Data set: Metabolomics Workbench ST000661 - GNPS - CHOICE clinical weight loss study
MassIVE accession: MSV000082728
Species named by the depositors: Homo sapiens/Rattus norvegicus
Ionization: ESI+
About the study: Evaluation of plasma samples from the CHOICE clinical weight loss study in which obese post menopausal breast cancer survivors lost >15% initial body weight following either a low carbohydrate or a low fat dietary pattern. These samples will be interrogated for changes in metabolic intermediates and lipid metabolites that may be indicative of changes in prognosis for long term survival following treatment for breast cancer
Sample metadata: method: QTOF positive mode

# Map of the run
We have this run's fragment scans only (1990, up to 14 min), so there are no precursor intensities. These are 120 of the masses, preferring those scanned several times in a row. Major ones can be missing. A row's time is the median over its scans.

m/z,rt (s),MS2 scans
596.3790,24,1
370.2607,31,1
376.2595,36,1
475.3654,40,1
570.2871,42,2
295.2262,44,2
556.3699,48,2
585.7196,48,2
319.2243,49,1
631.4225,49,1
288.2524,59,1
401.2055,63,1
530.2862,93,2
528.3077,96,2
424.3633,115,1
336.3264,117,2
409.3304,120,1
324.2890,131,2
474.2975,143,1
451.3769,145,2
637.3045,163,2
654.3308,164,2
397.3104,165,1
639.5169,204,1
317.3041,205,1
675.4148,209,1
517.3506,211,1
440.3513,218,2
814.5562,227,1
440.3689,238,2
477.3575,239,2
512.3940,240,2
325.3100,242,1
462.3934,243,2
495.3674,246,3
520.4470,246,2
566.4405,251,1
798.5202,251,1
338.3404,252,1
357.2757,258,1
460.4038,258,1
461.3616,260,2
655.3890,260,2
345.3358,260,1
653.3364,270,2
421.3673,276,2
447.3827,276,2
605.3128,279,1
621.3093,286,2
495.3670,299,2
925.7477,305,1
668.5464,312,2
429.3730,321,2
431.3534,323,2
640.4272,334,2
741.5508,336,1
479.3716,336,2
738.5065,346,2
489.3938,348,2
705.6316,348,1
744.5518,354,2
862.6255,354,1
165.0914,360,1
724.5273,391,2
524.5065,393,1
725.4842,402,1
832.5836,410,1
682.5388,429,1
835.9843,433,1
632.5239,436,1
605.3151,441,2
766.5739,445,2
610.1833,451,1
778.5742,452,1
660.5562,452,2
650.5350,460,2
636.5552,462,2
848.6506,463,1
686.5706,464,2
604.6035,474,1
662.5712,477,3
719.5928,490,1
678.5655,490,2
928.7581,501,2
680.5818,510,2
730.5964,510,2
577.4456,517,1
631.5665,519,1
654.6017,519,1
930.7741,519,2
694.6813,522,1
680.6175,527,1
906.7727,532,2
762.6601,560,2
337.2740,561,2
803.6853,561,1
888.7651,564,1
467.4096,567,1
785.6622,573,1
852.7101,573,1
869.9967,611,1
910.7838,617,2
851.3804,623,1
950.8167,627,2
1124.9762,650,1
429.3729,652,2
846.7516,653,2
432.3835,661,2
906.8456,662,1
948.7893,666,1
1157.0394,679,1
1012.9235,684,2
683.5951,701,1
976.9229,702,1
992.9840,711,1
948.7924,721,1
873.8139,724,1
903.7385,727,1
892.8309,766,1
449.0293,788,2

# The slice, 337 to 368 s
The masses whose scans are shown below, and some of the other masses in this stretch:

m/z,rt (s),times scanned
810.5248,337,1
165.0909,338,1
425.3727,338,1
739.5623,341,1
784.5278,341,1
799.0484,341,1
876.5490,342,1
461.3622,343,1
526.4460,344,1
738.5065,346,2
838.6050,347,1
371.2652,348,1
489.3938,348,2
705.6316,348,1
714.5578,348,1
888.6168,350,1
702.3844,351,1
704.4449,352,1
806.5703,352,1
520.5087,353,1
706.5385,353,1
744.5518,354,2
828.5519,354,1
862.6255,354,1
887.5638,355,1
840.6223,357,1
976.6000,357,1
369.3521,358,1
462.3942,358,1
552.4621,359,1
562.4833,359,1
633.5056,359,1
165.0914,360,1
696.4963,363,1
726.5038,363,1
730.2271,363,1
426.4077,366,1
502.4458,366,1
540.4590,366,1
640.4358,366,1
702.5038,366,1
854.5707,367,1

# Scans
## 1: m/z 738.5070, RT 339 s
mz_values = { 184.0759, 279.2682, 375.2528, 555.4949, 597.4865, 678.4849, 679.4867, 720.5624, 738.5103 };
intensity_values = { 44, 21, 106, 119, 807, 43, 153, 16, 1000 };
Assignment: The ion is C41H73NO8P+. A better scan would help confirm this.

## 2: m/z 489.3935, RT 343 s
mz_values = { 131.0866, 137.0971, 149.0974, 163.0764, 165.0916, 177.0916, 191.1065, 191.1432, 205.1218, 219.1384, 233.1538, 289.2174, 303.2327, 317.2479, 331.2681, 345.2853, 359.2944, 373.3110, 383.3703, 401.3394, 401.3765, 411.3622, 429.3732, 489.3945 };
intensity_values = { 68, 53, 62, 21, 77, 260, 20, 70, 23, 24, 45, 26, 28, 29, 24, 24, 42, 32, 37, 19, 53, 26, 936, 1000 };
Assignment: The ion is C31H53O4+.
Peak assignments: 489.3945 precursor; 429.3732 C29H49O2+; 401.3765 C28H49O+; 359.2944 C24H39O2+; 233.1538 C15H21O2+; 191.1432 C13H19O+; 177.0916 C11H13O2+; 165.0916 C10H13O2+; 137.0971 C9H13O+; 131.0866 C10H11+

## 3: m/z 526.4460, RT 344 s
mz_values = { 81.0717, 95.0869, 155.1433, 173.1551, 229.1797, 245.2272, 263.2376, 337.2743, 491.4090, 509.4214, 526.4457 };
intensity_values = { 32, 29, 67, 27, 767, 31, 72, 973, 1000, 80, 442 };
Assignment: Level 3: DG 10:0_18:2 | C31H56O5 | [M+NH4]+.
Peak assignments: 526.4457 precursor; 509.4214 C31H57O5+; 491.4090 C31H55O4+; 337.2743 C21H37O3+; 263.2376 C18H31O+; 229.1797 C13H25O3+; 155.1433 C10H19O+

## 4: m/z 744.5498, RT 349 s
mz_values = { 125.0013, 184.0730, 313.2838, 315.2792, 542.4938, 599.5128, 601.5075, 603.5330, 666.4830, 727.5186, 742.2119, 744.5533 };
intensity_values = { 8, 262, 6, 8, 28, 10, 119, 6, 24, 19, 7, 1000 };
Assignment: Tentative composition C41H79NO8P+.
Peak assignments: 744.5533 precursor; 666.4830 C38H69NO6P+; 542.4938 C36H64NO2+; 184.0730 C5H15NO4P+

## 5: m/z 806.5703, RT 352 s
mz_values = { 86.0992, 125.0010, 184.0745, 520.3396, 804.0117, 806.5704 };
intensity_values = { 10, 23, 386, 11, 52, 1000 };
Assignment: Level 3: PC 38:6 | C46H80NO8P | [M+H]+.
Peak assignments: 806.5704 precursor; 184.0745 C5H15NO4P+; 125.0010 C2H6O4P+

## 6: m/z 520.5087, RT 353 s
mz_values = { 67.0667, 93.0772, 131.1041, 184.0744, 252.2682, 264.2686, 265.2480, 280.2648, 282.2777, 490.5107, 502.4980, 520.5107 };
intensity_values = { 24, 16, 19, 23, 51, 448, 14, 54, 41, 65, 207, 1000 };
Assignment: The ion is C34H66NO2+.
Peak assignments: 520.5107 precursor; 502.4980 C34H64NO+; 280.2648 C18H34NO+; 264.2686 C18H34N+; 252.2682 C17H34N+

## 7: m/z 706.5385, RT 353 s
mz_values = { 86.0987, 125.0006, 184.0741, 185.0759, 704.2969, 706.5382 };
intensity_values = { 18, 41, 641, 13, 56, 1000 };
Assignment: Lipid: PC 30:0 (C38H76NO8P, [M+H]+).
Peak assignments: 706.5382 precursor; 184.0741 C5H15NO4P+; 125.0006 C2H6O4P+

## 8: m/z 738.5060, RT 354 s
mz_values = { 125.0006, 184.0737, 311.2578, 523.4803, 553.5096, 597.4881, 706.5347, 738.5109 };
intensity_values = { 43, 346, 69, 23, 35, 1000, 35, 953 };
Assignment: The ion is C41H73NO8P+.
Peak assignments: 738.5109 precursor; 597.4881 C39H65O4+; 311.2578 C19H35O3+; 184.0737 C5H15NO4P+; 125.0006 C2H6O4P+

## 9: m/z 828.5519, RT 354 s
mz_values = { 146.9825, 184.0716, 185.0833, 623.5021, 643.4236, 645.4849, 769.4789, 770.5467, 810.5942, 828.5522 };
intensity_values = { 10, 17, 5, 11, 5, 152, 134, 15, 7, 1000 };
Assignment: Comes out with scan 5, and together they fit one molecule, C46H80NO8P, as [M+H]+ there and [M+Na]+ here. So this ion is probably C46H80NNaO8P+.
Peak assignments: 828.5522 precursor; 769.4789 C43H71NaO8P+; 146.9825 C2H5NaO4P+

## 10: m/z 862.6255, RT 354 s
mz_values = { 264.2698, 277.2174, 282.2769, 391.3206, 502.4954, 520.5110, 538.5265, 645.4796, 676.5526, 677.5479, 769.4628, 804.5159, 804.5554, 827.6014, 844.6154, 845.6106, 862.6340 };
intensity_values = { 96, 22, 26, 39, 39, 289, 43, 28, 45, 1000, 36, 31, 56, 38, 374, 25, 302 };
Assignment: C46H88NO13+; most likely C46H87NO13 as [M+H]+. No structure assigned. Class: Sphingolipids.
Peak assignments: 862.6340 precursor; 844.6154 C46H86NO12+; 520.5110 C34H66NO2+; 264.2698 C18H34N+

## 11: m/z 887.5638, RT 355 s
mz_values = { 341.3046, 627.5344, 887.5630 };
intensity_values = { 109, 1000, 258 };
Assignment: C47H84O13P+; most likely C47H83O13P as [M+H]+. No structure assigned.
Peak assignments: 887.5630 precursor; 627.5344 C41H71O4+; 341.3046 C21H41O3+

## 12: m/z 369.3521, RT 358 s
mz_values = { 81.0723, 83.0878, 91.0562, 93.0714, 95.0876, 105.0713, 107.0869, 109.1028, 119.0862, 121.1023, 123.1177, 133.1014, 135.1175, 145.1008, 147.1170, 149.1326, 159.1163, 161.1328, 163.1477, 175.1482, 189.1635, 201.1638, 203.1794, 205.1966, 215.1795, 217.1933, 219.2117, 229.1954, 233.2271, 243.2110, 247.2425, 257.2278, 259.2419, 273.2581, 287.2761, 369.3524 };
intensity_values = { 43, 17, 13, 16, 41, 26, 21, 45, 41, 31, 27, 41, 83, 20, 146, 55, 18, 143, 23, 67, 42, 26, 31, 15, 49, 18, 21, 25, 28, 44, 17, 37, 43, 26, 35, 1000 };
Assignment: The ion is C27H45+.
Peak assignments: 369.3524 precursor; 273.2581 C20H33+; 259.2419 C19H31+; 257.2278 C19H29+; 247.2425 C18H31+; 243.2110 C18H27+; 233.2271 C17H29+; 229.1954 C17H25+; 219.2117 C16H27+; 215.1795 C16H23+; 205.1966 C15H25+; 203.1794 C15H23+; 201.1638 C15H21+; 189.1635 C14H21+; 175.1482 C13H19+; 163.1477 C12H19+; 161.1328 C12H17+; 159.1163 C12H15+; 149.1326 C11H17+; 147.1170 C11H15+; 145.1008 C11H13+; 135.1175 C10H15+; 133.1014 C10H13+; 123.1177 C9H15+; 121.1023 C9H13+; 119.0862 C9H11+

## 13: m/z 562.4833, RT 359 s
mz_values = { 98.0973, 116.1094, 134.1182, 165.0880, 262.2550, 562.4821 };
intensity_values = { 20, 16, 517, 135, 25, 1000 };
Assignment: Ranked ion formulas (unconfirmed): C35H64NO4+ 0.49. Fragments with one fitting formula: 134.1182 C6H16NO2+.

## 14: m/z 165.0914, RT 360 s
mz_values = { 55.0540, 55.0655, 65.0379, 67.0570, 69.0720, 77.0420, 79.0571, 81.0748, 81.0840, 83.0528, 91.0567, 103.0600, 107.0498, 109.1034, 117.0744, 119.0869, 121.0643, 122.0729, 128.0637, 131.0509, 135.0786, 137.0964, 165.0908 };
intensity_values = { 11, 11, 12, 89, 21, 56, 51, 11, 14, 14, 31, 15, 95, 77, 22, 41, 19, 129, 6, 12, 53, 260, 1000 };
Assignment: Tentative composition C10H13O2+. This spectrum alone may not be enough to confirm it.
Peak assignments: 165.0908 precursor; 137.0964 C9H13O+; 122.0729 C8H10O+•; 121.0643 C8H9O+; 107.0498 C7H7O+; 65.0379 C5H5+; 55.0540 C4H7+

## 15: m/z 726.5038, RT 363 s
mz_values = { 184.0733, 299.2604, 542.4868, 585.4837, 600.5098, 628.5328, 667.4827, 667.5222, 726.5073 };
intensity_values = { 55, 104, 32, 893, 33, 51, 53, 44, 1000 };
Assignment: The ion is C40H73NO8P+.
Peak assignments: 726.5073 precursor; 628.5328 C40H70NO4+; 299.2604 C21H33N+•; 184.0733 C5H15NO4P+

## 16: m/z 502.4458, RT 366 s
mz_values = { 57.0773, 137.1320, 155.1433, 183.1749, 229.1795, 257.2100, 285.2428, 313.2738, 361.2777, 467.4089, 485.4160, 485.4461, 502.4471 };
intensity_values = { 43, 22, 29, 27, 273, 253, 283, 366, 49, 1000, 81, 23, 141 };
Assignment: diacylglycerol; DG 26:0; C29H56O5; [M+NH4]+.
Peak assignments: 502.4471 precursor; 467.4089 C29H55O4+; 313.2738 C19H37O3+; 285.2428 C17H33O3+; 229.1795 C13H25O3+

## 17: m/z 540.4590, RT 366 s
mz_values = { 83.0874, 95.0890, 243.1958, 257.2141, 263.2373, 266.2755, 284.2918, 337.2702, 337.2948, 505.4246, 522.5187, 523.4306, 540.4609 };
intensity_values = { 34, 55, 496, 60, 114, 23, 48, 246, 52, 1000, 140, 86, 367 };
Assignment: Ranked ion formulas (unconfirmed): C32H62NO5+ 0.31. Neutral losses: H2O + NH3 to 505.4246.

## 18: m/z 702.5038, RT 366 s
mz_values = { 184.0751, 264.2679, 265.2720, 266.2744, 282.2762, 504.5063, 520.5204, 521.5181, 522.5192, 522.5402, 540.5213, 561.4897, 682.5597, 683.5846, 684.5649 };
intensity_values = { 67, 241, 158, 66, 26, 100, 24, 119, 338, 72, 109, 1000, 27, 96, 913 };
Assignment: The ion is C38H73NO8P+.
Peak assignments: 561.4897 C36H65O4+; 264.2679 C18H34N+; 184.0751 C12H10NO+

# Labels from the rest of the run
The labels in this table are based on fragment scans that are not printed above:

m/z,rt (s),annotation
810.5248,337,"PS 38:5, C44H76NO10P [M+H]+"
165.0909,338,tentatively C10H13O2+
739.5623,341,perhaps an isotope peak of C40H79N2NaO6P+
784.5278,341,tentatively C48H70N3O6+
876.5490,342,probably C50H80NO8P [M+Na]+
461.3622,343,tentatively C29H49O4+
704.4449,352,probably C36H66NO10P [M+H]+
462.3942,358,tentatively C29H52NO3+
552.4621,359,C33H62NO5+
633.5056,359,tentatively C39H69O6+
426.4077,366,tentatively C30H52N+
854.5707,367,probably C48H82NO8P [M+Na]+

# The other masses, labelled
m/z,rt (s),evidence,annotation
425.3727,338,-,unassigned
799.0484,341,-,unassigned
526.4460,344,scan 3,"DG 10:0_18:2, C31H56O5 [M+NH4]+"
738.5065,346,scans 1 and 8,probably C41H73NO8P+
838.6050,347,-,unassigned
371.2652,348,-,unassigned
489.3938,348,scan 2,C31H53O4+
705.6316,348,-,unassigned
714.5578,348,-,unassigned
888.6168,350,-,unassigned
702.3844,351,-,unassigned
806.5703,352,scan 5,"PC 38:6, C46H80NO8P [M+H]+"
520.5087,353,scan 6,C34H66NO2+
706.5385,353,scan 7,"PC 30:0, C38H76NO8P [M+H]+"
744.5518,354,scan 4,tentatively C41H79NO8P+
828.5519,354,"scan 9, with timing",probably [M+Na]+ of the molecule that gives 806.5703 (PC 38:6)
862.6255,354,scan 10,probably C46H87NO13 [M+H]+
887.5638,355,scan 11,probably C47H83O13P [M+H]+
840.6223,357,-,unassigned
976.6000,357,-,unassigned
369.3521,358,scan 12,C27H45+
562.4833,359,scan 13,unassigned
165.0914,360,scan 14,tentatively C10H13O2+
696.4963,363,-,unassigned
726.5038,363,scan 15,C40H73NO8P+
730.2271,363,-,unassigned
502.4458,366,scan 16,"DG 26:0, C29H56O5 [M+NH4]+"
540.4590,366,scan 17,unassigned
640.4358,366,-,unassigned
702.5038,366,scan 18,C38H73NO8P+

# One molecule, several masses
- At 352 s, 2 masses probably come from one molecule, PC 38:6 (C46H80NO8P): 806.5703 [M+H]+ and 828.5519 [M+Na]+.